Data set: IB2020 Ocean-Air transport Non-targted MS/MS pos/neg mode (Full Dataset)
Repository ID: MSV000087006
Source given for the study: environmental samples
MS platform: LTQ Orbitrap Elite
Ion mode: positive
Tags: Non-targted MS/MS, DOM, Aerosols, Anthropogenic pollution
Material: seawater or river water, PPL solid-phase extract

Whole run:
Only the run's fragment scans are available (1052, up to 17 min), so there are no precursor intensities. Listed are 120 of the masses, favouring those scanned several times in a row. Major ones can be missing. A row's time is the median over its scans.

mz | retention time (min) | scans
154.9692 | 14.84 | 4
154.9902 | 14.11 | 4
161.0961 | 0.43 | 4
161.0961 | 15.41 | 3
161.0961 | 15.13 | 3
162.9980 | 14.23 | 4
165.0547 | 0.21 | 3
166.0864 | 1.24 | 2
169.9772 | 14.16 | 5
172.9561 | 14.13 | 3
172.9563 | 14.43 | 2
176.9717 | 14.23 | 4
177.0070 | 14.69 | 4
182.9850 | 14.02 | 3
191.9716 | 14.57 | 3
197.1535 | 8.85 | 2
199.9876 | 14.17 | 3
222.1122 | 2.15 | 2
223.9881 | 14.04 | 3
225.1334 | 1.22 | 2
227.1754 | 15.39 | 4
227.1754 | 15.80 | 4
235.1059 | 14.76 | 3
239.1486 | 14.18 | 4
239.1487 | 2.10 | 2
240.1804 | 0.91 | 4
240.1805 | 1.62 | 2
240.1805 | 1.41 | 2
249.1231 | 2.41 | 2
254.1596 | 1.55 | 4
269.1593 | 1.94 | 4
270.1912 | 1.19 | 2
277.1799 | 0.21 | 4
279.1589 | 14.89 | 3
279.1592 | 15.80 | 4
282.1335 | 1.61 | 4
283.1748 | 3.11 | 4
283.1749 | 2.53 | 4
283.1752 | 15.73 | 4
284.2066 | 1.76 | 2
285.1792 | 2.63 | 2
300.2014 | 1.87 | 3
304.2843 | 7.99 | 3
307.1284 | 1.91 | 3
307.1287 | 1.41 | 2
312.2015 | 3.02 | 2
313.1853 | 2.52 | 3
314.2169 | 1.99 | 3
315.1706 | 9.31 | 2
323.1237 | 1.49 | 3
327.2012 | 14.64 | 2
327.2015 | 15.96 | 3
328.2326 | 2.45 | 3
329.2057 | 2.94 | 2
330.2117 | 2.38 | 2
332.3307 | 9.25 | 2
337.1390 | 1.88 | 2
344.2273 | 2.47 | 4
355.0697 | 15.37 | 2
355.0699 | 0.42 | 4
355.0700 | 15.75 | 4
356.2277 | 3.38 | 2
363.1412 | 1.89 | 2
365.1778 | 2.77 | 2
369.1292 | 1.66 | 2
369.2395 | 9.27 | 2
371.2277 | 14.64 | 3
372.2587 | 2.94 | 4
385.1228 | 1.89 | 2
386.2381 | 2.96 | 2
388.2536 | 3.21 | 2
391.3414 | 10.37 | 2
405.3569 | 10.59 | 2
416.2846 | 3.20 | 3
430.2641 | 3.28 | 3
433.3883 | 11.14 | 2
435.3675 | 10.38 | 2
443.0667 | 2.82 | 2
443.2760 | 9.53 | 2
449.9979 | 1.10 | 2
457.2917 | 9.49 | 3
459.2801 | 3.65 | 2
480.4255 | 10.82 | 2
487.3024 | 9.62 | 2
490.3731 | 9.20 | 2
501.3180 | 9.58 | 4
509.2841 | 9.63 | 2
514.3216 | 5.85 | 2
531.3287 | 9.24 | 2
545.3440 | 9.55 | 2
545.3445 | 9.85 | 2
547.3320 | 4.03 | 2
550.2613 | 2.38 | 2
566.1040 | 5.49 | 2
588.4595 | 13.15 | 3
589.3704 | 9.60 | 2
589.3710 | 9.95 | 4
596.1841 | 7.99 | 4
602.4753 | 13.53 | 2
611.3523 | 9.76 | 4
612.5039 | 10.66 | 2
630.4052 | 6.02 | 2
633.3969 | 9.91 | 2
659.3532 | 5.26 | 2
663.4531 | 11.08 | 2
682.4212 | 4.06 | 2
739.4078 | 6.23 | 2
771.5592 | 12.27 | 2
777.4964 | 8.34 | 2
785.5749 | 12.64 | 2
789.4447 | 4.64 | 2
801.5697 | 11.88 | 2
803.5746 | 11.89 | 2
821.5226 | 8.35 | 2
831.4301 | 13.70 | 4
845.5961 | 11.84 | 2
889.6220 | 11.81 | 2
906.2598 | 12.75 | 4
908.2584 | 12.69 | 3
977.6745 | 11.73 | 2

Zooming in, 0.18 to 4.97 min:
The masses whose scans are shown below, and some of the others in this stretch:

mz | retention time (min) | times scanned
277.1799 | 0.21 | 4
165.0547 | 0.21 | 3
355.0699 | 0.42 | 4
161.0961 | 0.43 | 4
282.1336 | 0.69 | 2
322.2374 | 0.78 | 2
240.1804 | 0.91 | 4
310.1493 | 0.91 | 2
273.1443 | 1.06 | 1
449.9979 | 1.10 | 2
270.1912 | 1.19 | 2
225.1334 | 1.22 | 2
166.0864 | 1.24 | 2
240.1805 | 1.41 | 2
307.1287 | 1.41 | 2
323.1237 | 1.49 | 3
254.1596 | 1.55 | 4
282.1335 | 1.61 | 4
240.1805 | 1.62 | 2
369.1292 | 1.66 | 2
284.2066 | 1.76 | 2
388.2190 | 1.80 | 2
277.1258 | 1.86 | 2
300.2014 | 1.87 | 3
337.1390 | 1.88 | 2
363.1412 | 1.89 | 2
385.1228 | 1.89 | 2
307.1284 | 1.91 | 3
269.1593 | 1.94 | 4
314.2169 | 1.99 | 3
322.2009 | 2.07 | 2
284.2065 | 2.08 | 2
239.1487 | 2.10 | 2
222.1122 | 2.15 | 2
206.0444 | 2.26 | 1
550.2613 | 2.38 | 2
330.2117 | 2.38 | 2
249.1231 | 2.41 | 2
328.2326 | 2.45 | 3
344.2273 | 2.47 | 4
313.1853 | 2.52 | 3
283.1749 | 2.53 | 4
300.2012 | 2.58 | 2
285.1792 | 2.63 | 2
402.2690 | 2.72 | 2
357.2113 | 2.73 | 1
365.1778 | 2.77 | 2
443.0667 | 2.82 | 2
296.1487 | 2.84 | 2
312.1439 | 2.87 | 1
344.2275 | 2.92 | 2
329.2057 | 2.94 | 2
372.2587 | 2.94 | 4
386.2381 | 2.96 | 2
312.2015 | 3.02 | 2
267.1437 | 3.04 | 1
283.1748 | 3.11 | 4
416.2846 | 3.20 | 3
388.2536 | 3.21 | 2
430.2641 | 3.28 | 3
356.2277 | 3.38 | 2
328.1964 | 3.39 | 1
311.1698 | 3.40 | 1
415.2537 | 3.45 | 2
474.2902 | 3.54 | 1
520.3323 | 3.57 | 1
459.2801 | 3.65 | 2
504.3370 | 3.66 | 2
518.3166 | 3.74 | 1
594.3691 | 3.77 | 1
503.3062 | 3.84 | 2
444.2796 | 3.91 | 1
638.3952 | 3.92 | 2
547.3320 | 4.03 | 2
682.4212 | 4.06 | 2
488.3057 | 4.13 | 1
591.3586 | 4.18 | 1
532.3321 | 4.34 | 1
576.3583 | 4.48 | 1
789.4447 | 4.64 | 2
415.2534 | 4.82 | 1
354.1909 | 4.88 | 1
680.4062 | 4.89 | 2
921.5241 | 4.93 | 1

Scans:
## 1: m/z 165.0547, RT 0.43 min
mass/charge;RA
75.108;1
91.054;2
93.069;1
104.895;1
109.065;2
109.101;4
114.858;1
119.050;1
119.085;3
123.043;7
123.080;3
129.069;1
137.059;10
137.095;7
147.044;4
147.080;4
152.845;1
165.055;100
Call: Ion formula probably C9H9O3+.

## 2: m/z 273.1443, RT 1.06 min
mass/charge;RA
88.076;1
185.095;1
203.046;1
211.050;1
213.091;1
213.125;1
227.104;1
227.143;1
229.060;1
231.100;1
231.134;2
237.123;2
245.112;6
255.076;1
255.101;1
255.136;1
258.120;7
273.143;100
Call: Neutral losses: C2H4 to 245.112, 2 H2O to 237.123. Small ions: 88.076 C4H10NO+. Formula: undetermined. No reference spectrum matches.

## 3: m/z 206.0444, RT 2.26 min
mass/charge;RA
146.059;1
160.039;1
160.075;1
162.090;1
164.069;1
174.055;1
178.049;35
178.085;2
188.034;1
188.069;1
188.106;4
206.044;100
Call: [M+H]+ of C10H7NO4; best candidate, uncertain: xanthurenic acid, O=C(O)c1cc(O)c2cccc(O)c2n1.
Annotated peaks:
178.049 C9H8NO3+ (loss of CO)
206.044 precursor
Ranked candidates for C10H7NO4 [M+H]+:
xanthurenic acid, O=C(O)c1cc(O)c2cccc(O)c2n1 0.57
6-hydroxykynurenic acid, O=C(O)c1cc(=O)c2cc(O)ccc2[nH]1 0.05
other 0.38

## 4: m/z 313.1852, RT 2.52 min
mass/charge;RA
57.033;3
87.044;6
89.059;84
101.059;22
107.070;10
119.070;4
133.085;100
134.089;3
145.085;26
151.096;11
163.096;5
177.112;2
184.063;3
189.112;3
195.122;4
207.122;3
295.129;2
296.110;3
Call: Ion C13H29O8+, likely [M+H]+ of C13H28O8; structure open.
Annotated peaks:
87.044 C4H7O2+
89.059 C4H9O2+
101.059 C5H9O2+
107.070 C4H11O3+
145.085 C7H13O3+
151.096 C6H15O4+
163.096 C7H15O4+

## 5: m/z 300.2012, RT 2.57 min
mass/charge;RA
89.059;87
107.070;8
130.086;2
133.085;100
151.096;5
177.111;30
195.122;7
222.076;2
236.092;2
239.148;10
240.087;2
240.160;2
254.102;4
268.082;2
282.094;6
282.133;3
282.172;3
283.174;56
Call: C12H26O7, seen as [M+NH4]+; assigned to Hexaethylene glycol, OCCOCCOCCOCCOCCOCCO.
Annotated peaks:
89.059 C4H9O2+
107.070 C4H11O3+
151.096 C6H15O4+
195.122 C8H19O5+
239.148 C10H23O6+ (loss of C2H7NO)
283.174 C12H27O7+ (loss of NH3)
Ranked candidates for C12H26O7 [M+NH4]+:
Hexaethylene glycol, OCCOCCOCCOCCOCCOCCO 0.94
other 0.06

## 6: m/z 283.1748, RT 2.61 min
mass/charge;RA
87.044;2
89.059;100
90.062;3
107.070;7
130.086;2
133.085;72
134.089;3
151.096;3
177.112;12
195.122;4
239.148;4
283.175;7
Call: Comes out with scan 5, and together they fit one molecule, C12H26O7, as [M+NH4]+ there and [M+H]+ here. Putatively Hexaethylene glycol (C12H26O7, [M+H]+): OCCOCCOCCOCCOCCOCCO.
Annotated peaks:
87.044 C4H7O2+
89.059 C4H9O2+
151.096 C6H15O4+
177.112 C8H17O4+
195.122 C8H19O5+ (loss of C4H8O2)
239.148 C10H23O6+ (loss of C2H4O)
283.175 precursor

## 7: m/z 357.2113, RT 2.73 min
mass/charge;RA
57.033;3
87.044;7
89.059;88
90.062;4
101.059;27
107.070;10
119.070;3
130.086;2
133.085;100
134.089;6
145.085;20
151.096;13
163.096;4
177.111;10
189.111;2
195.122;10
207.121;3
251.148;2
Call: Composition C15H33O9+; not identified further.
Annotated peaks:
87.044 C4H7O2+
89.059 C4H9O2+
101.059 C5H9O2+
107.070 C4H11O3+
145.085 C7H13O3+
151.096 C6H15O4+
163.096 C7H15O4+
177.111 C8H17O4+
195.122 C8H19O5+

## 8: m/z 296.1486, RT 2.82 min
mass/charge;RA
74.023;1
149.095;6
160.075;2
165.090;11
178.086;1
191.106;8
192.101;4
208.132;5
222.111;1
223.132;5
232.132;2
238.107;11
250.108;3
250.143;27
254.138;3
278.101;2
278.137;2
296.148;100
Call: Ion C15H22NO5+, likely [M+H]+ of C15H21NO5; structure open.
Annotated peaks:
74.023 C2H4NO2+
149.095 C10H13O+
160.075 C10H10NO+
165.090 C10H13O2+
178.086 C10H12NO2+
191.106 C12H15O2+
192.101 C11H14NO2+
208.132 C12H18NO2+ (loss of C3H4O3)
222.111 C12H16NO3+ (loss of C3H6O2)
223.132 C13H19O3+ (loss of C2H3NO2)
232.132 C14H18NO2+ (loss of CH2O2 + H2O)
238.107 C12H16NO4+ (loss of C3H6O)
250.143 C14H20NO3+ (loss of CH2O2)
254.138 C13H20NO4+ (loss of C2H2O)
278.137 C15H20NO4+ (loss of H2O)
296.148 precursor

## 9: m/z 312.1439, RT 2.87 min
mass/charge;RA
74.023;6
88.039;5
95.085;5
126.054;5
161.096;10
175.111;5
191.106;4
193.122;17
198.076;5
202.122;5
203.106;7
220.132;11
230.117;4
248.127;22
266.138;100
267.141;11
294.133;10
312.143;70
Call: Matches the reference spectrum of 3-Pyrrolidineacetic acid, 2-carboxy-4-[(1Z,3E,5R)-5-carboxy-1-methyl-1,3-hexadien-1-yl]-, (2S,3S,4S)-. Formula C15H21NO6, ion [M+H]+, structure CC(=CC=CC(C)C(=O)O)C1CNC(C(=O)O)C1CC(=O)O.
Annotated peaks:
74.023 C2H4NO2+
88.039 C3H6NO2+
95.085 C7H11+
126.054 C6H8NO2+
161.096 C11H13O+
175.111 C12H15O+
191.106 C12H15O2+
193.122 C12H17O2+
198.076 C9H12NO4+
202.122 C13H16NO+
203.106 C13H15O2+
220.132 C13H18NO2+ (loss of C2H4O4)
230.117 C14H16NO2+
248.127 C14H18NO3+ (loss of CH2O2 + H2O)
266.138 C14H20NO4+ (loss of CH2O2)
294.133 C15H20NO5+ (loss of H2O)
312.143 precursor

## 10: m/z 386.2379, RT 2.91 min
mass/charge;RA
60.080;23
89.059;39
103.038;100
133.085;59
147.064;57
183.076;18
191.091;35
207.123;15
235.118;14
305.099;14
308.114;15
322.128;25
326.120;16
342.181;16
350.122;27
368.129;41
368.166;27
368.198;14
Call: Composition C16H36NO9+; not identified further.
Annotated peaks:
89.059 C4H9O2+
103.038 C4H7O3+
147.064 C6H11O4+
191.091 C8H15O5+

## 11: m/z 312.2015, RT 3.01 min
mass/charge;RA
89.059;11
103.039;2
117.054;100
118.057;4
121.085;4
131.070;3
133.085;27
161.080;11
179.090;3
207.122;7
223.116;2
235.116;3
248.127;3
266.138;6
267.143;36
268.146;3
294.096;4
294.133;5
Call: Ion C13H30NO7+, likely [M+NH4]+ of C13H26O7; structure open.
Annotated peaks:
89.059 C4H9O2+
117.054 C5H9O3+
161.080 C7H13O4+
207.122 C9H19O5+
267.143 C11H23O7+ (loss of C2H7N)
Ranked candidates for C13H26O7 [M+NH4]+:
CCOCCOCCOCCOCCOCC(=O)OC 0.08
CCOC(=O)CCOCCOCCOCCOCCO 0.07
other 0.85

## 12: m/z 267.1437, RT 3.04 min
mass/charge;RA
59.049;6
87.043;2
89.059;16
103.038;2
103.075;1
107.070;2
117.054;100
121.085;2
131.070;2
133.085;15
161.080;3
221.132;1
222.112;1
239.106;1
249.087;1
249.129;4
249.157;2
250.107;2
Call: Composition C11H23O7+; not identified further. Likely class: Carboxylic acids and derivatives.
Annotated peaks:
59.049 C3H7O+
89.059 C4H9O2+
117.054 C5H9O3+

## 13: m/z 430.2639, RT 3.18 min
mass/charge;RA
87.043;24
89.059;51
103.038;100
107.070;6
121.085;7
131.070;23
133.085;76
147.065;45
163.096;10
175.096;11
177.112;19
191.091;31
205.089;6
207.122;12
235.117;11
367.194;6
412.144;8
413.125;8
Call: Ion C18H40NO10+, likely [M+NH4]+ of C18H36O10; structure open.
Annotated peaks:
87.043 C4H7O2+
89.059 C4H9O2+
103.038 C4H7O3+
107.070 C4H11O3+
121.085 C5H13O3+
131.070 C6H11O3+
147.065 C6H11O4+
163.096 C7H15O4+
175.096 C8H15O4+
177.112 C8H17O4+
191.091 C8H15O5+
207.122 C9H19O5+
235.117 C10H19O6+
367.194 C16H31O9+
Ranked candidates for C18H36O10 [M+NH4]+:
CCOC(=O)COCCOCCOCCOCCOCCOCCOCCO 0.35
COC(=O)CCOCCOCCOCCOCCOCCOCCOCCO 0.13
other 0.52

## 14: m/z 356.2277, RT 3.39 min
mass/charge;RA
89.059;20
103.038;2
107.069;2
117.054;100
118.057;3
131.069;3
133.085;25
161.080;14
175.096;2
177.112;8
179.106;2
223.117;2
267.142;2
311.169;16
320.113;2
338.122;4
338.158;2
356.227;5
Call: Ion C15H34NO8+, likely [M+NH4]+ of C15H30O8; structure open.
Annotated peaks:
89.059 C4H9O2+
117.054 C5H9O3+
161.080 C7H13O4+
177.112 C8H17O4+
311.169 C13H27O8+ (loss of C2H7N)
356.227 precursor

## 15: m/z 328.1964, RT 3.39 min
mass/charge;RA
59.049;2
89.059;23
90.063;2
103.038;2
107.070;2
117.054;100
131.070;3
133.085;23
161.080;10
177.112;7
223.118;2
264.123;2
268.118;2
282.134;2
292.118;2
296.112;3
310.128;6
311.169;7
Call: Likely COC(=O)COCCOCCOCCOCCOCCO (C13H26O8, [M+NH4]+).
Annotated peaks:
89.059 C4H9O2+
117.054 C5H9O3+
161.080 C7H13O4+
177.112 C8H17O4+
311.169 C13H27O8+ (loss of NH3)
Ranked candidates for C13H26O8 [M+NH4]+:
COC(=O)COCCOCCOCCOCCOCCO 0.72
other 0.28

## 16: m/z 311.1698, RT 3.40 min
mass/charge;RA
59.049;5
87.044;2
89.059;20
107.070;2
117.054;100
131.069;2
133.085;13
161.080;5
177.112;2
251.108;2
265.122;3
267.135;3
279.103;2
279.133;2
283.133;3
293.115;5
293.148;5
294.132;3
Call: Comes out with scan 15, and the two masses fit one molecule, C13H26O8, as [M+NH4]+ there and [M+H]+ here. The ion is then C13H27O8+.
Annotated peaks:
59.049 C3H7O+
89.059 C4H9O2+
117.054 C5H9O3+
161.080 C7H13O4+
Ranked candidates for C13H26O8 [M+H]+:
COC(=O)COCCOCCOCCOCCOCCO 0.38
other 0.62

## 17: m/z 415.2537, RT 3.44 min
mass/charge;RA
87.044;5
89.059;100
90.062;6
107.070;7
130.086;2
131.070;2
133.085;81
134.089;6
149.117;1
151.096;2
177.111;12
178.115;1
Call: [M+H]+ of C18H38O10. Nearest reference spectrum Nonaethylene glycol, O(CCOCCOCCOCCO)CCOCCOCCOCCOCCO; the fit is partial, so an isomer is as likely.
Annotated peaks:
87.044 C4H7O2+
89.059 C4H9O2+
107.070 C4H11O3+
131.070 C6H11O3+
177.111 C8H17O4+

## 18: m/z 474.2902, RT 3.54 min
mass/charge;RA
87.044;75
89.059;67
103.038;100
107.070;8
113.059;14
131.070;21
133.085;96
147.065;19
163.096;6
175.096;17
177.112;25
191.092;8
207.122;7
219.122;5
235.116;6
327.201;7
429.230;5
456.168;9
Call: Ion C20H44NO11+, likely [M+NH4]+ of C20H40O11; structure open.
Annotated peaks:
87.044 C4H7O2+
89.059 C4H9O2+
103.038 C4H7O3+
107.070 C4H11O3+
113.059 C6H9O2+
131.070 C6H11O3+
147.065 C6H11O4+
163.096 C7H15O4+
175.096 C8H15O4+
177.112 C8H17O4+
207.122 C9H19O5+
219.122 C10H19O5+
235.116 C10H19O6+
327.201 C14H31O8+
429.230 C18H37O11+ (loss of C2H7N)
Ranked candidates for C20H40O11 [M+NH4]+:
CCOC(=O)COCCOCCOCCOCCOCCOCCOCCOCCO (in silico) 0.19
other 0.81

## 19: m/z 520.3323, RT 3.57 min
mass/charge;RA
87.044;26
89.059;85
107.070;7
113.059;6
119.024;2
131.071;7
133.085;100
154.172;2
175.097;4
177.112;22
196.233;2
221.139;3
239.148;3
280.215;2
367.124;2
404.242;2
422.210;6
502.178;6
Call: Formula C22H46O12, ion [M+NH4]+. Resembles undecaethylene glycol (OCCOCCOCCOCCOCCOCCOCCOCCOCCOCCOCCO) but not peak for peak; possibly an isomer.
Annotated peaks:
87.044 C4H7O2+
89.059 C4H9O2+
175.097 C8H15O4+
177.112 C8H17O4+

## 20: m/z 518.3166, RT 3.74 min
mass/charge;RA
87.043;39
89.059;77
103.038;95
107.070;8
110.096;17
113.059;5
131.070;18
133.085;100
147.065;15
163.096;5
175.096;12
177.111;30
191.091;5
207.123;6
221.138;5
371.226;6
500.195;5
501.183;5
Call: Ion C22H48NO12+, likely [M+NH4]+ of C22H44O12; structure open.
Annotated peaks:
87.043 C4H7O2+
89.059 C4H9O2+
103.038 C4H7O3+
107.070 C4H11O3+
113.059 C6H9O2+
131.070 C6H11O3+
147.065 C6H11O4+
163.096 C7H15O4+
175.096 C8H15O4+
177.111 C8H17O4+
191.091 C8H15O5+
221.138 C10H21O5+
371.226 C16H35O9+
Ranked candidates for C22H44O12 [M+NH4]+:
CCOC(=O)COCCOCCOCCOCCOCCOCCOCCOCCOCCO (in silico) 0.20
COC(=O)CCOCCOCCOCCOCCOCCOCCOCCOCCOCCO 0.03
other 0.77

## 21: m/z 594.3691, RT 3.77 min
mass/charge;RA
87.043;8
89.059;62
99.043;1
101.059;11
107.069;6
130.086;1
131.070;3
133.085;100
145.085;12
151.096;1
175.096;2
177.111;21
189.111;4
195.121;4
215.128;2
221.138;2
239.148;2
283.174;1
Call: Ion C25H56NO14+, likely [M+NH4]+ of C25H52O14; structure open.
Annotated peaks:
87.043 C4H7O2+
89.059 C4H9O2+
101.059 C5H9O2+
107.069 C4H11O3+
145.085 C7H13O3+
177.111 C8H17O4+
189.111 C9H17O4+
Ranked candidates for C25H52O14 [M+NH4]+:
OCCOCCOCCOCCOCCOCCOCC(O)COCCOCCOCCOCCOCCO (in silico) 0.07
OCCOCCOCCOCCOCCOCCOCCOCCOCCOCCOCCOCC(O)CO (in silico) 0.05
COC(O)COCCOCCOCCOCCOCCOCCOCCOCCOCCOCCOCCO 0.04
OCCOCCOCCOCCOCCOCCOCCOCC(O)COCCOCCOCCOCCO (in silico) 0.03
other 0.81

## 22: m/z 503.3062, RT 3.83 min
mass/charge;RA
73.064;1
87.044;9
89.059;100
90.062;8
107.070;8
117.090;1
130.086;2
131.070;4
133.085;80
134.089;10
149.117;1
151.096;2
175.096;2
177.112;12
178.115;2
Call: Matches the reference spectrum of undecaethylene glycol. Formula C22H46O12, ion [M+H]+, structure OCCOCCOCCOCCOCCOCCOCCOCCOCCOCCOCCO. Regioisomers cannot be ruled out by MS2.
Annotated peaks:
87.044 C4H7O2+
89.059 C4H9O2+
107.070 C4H11O3+
117.090 C6H13O2+
131.070 C6H11O3+
175.096 C8H15O4+
177.112 C8H17O4+

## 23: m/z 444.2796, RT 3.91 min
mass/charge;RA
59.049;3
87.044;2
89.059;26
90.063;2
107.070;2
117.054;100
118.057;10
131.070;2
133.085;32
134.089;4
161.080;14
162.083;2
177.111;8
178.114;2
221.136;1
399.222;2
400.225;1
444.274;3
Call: Ion C19H42NO10+, likely [M+NH4]+ of C19H38O10; structure open.
Annotated peaks:
89.059 C4H9O2+
117.054 C5H9O3+
161.080 C7H13O4+
177.111 C8H17O4+
444.274 precursor

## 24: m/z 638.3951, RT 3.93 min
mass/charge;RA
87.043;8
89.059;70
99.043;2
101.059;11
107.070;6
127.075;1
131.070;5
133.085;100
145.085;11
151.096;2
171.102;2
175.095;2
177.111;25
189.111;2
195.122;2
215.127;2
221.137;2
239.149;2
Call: Ion C27H60NO15+, likely [M+NH4]+ of C27H56O15; structure open.
Annotated peaks:
87.043 C4H7O2+
89.059 C4H9O2+
101.059 C5H9O2+
107.070 C4H11O3+
131.070 C6H11O3+
145.085 C7H13O3+
177.111 C8H17O4+
Ranked candidates for C27H56O15 [M+NH4]+:
OCCOCCOCCOCCOCCOCCOCCOCCOCCOCCOCCOCOCCOCCO 0.11
OCCOCCOCCOCCOCCOCCOCC(O)COCCOCCOCCOCCOCCOCCO (in silico) 0.10
other 0.79

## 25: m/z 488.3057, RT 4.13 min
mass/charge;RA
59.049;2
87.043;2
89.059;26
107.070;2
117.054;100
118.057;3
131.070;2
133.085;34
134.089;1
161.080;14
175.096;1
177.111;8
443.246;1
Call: Ion C21H46NO11+, likely [M+NH4]+ of C21H42O11; structure open.
Annotated peaks:
89.059 C4H9O2+
117.054 C5H9O3+
161.080 C7H13O4+
177.111 C8H17O4+
Ranked candidates for C21H42O11 [M+NH4]+:
CCOCCOCCOCCOCCOCCOCCOCCOCCOCC(=O)OC 0.40
CCOC(=O)CCOCCOCCOCCOCCOCCOCCOCCOCCO 0.25
other 0.35

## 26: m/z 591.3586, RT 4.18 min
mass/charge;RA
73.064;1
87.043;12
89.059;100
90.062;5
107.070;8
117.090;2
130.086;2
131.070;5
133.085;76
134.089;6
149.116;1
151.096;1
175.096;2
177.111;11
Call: [M+H]+ of HO-PEG13-OH (C26H54O14); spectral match. O(CCOCCOCCOCCOCCO)CCOCCOCCOCCOCCOCCOCCOCCO.
Annotated peaks:
87.043 C4H7O2+
89.059 C4H9O2+
117.090 C6H13O2+
131.070 C6H11O3+
175.096 C8H15O4+
177.111 C8H17O4+

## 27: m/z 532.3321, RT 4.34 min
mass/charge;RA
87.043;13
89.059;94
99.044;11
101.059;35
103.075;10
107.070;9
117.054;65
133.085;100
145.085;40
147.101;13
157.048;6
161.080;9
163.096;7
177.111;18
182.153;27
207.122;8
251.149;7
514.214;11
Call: Composition C23H50NO12+; not identified further.
Annotated peaks:
87.043 C4H7O2+
89.059 C4H9O2+
99.044 C5H7O2+
101.059 C5H9O2+
103.075 C5H11O2+
107.070 C4H11O3+
117.054 C5H9O3+
145.085 C7H13O3+
147.101 C7H15O3+
157.048 C7H9O4+
161.080 C7H13O4+
163.096 C7H15O4+
177.111 C8H17O4+
182.153 C11H20NO+
207.122 C9H19O5+
251.149 C11H23O6+

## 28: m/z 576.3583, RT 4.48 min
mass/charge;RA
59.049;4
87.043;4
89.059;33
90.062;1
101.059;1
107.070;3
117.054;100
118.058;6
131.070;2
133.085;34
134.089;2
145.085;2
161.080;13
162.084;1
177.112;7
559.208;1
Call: Ion C25H54NO13+, likely [M+NH4]+ of C25H50O13; structure open. Likely class: Carboxylic acids and derivatives.
Annotated peaks:
89.059 C4H9O2+
117.054 C5H9O3+
161.080 C7H13O4+
177.112 C8H17O4+
Ranked candidates for C25H50O13 [M+NH4]+:
CCOCCOCCOCCOCCOCCOCCOCCOCCOCCOCCOCC(=O)OC 0.29
CCOC(=O)CCOCCOCCOCCOCCOCCOCCOCCOCCOCCOCCO 0.06
other 0.65

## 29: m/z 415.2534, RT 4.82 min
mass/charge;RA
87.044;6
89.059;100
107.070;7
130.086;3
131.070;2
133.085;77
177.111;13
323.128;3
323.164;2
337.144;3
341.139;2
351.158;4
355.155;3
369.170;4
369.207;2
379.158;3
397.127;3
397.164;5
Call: [M+H]+ of C18H38O10; best candidate, uncertain: Nonaethylene glycol, OCCOCCOCCOCCOCCOCCOCCOCCOCCO. Likely class: Organooxygen compounds.
Annotated peaks:
87.044 C4H7O2+
89.059 C4H9O2+
107.070 C4H11O3+
177.111 C8H17O4+
Ranked candidates for C18H38O10 [M+H]+:
Nonaethylene glycol, OCCOCCOCCOCCOCCOCCOCCOCCOCCO 0.57
other 0.43

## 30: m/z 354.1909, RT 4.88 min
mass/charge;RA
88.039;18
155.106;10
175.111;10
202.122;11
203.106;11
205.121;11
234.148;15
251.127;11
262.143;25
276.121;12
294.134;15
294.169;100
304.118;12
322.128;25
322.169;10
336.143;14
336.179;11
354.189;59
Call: Ion C18H28NO6+, likely [M+H]+ of C18H27NO6; structure open.
Annotated peaks:
88.039 C3H6NO2+
155.106 C9H15O2+
175.111 C12H15O+
202.122 C13H16NO+
203.106 C13H15O2+
205.121 C13H17O2+
234.148 C14H20NO2+
251.127 C14H19O4+
262.143 C15H20NO3+ (loss of C3H8O3)
276.121 C15H18NO4+
294.169 C16H24NO4+ (loss of C2H4O2)
336.179 C18H26NO5+ (loss of H2O)
354.189 precursor
Ranked candidates for C18H27NO6 [M+H]+:
COC(=O)CC1C(C(C)=CC=CC(C)C(=O)OC)CNC1C(=O)OC (in silico) 0.12
other 0.88

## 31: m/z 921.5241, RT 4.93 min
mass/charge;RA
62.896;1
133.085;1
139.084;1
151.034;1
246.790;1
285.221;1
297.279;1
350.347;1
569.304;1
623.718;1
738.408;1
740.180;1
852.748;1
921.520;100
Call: Ion formula probably C40H82NaO21+. This scan alone may not settle the call.

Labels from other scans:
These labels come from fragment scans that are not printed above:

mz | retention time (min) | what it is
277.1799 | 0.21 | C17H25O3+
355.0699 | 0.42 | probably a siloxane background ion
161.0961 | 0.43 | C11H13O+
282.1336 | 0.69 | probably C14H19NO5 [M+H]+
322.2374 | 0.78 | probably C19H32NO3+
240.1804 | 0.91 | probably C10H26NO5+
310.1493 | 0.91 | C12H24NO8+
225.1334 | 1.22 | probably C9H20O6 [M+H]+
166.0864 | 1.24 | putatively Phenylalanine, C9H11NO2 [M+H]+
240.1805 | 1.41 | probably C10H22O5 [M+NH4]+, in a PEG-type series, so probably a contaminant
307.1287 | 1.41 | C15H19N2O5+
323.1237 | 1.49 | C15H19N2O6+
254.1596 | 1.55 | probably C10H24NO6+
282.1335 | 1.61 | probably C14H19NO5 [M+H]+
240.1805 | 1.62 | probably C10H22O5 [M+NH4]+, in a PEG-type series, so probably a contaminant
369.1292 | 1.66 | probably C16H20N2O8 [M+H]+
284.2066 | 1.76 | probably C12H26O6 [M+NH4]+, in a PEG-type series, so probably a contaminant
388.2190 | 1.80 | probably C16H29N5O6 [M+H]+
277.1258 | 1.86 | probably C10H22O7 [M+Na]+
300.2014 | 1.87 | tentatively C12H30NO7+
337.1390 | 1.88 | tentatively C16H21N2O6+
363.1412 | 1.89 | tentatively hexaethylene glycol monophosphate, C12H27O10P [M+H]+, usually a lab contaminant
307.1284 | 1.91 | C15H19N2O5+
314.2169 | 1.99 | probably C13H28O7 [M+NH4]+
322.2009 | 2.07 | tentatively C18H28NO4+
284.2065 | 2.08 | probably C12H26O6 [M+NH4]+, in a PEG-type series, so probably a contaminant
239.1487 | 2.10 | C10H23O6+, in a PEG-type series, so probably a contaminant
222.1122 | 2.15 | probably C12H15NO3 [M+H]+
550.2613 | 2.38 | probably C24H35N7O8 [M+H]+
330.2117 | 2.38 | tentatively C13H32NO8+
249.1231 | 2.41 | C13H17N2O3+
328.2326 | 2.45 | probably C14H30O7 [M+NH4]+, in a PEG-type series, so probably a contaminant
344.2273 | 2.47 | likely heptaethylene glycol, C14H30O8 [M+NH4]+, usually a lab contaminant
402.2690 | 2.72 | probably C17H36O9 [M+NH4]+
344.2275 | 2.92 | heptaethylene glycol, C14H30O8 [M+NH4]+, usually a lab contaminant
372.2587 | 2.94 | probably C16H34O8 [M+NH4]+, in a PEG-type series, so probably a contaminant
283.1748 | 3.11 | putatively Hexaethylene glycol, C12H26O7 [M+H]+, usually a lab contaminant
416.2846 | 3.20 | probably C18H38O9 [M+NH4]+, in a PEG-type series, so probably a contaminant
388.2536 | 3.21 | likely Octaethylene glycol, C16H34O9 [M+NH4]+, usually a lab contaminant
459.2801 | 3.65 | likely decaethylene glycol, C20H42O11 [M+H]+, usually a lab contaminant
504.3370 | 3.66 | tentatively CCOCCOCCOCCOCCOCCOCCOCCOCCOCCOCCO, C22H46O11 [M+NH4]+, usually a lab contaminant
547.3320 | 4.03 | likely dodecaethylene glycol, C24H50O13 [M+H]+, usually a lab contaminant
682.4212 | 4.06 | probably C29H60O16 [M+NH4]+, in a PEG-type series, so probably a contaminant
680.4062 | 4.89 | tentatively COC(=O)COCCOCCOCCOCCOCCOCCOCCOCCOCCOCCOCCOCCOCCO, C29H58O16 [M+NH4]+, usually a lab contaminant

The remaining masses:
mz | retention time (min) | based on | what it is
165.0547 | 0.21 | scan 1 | tentatively C9H9O3+
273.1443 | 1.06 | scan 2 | not assigned
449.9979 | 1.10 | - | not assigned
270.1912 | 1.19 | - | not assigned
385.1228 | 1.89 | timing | probably [M+Na]+ of the molecule that gives 363.1412 (tentatively hexaethylene glycol monophosphate), usually a lab contaminant
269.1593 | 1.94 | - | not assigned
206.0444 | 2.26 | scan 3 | tentatively xanthurenic acid, C10H7NO4 [M+H]+
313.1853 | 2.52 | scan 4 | probably C13H28O8 [M+H]+
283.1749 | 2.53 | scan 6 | putatively Hexaethylene glycol, C12H26O7 [M+H]+, usually a lab contaminant
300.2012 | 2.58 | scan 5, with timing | probably [M+NH4]+ of the molecule that gives 283.1749 (putatively Hexaethylene glycol), usually a lab contaminant
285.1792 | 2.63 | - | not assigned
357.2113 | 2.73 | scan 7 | C15H33O9+
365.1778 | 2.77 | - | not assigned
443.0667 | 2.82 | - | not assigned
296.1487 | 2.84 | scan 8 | probably C15H21NO5 [M+H]+
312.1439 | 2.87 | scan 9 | putatively 3-Pyrrolidineacetic acid, 2-carboxy-4-[(1Z,3E,5R)-5-carboxy-1-methyl-1,3-hexadien-1-yl]-, (2S,3S,4S)-, C15H21NO6 [M+H]+
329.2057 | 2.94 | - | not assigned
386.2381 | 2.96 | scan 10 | C16H36NO9+
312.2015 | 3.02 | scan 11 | probably C13H26O7 [M+NH4]+
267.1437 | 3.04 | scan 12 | C11H23O7+
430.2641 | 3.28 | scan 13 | probably C18H36O10 [M+NH4]+
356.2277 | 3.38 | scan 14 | probably C15H30O8 [M+NH4]+
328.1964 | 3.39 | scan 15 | likely COC(=O)COCCOCCOCCOCCOCCO, C13H26O8 [M+NH4]+, usually a lab contaminant
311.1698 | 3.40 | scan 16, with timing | probably [M+H]+ of the molecule that gives 328.1964 (likely COC(=O)COCCOCCOCCOCCOCCO), usually a lab contaminant
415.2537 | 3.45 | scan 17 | tentatively Nonaethylene glycol or an isomer, C18H38O10 [M+H]+, usually a lab contaminant
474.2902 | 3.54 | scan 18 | probably C20H40O11 [M+NH4]+
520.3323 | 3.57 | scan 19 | tentatively undecaethylene glycol or an isomer, C22H46O12 [M+NH4]+, usually a lab contaminant
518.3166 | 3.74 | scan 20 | probably C22H44O12 [M+NH4]+
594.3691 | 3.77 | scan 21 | probably C25H52O14 [M+NH4]+, in a PEG-type series, so probably a contaminant
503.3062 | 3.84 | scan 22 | putatively undecaethylene glycol, C22H46O12 [M+H]+, usually a lab contaminant
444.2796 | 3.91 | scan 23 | probably C19H38O10 [M+NH4]+
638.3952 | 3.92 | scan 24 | probably C27H56O15 [M+NH4]+, in a PEG-type series, so probably a contaminant
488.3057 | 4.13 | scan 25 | probably C21H42O11 [M+NH4]+
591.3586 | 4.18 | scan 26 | putatively HO-PEG13-OH, C26H54O14 [M+H]+, usually a lab contaminant
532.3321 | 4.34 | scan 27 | C23H50NO12+
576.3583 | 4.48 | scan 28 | probably C25H50O13 [M+NH4]+
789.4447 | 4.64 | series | likely an ethoxylated polymer, in a series with steps of C2H4O
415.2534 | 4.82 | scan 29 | tentatively Nonaethylene glycol, C18H38O10 [M+H]+, usually a lab contaminant
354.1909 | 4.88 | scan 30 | probably C18H27NO6 [M+H]+
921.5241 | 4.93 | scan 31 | tentatively C40H82NaO21+, in a PEG-type series, so probably a contaminant

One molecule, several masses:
- At 1.89 min, 2 masses probably come from one molecule, tentatively hexaethylene glycol monophosphate (C12H27O10P), usually a lab contaminant: 363.1412 [M+H]+ and 385.1228 [M+Na]+.
- At 2.53 min, 2 masses probably come from one molecule, putatively Hexaethylene glycol (C12H26O7), usually a lab contaminant: 283.1749 [M+H]+ and 300.2012 [M+NH4]+.
- At 3.39 min, 2 masses probably come from one molecule, likely COC(=O)COCCOCCOCCOCCOCCO (C13H26O8), usually a lab contaminant: 328.1964 [M+NH4]+ and 311.1698 [M+H]+.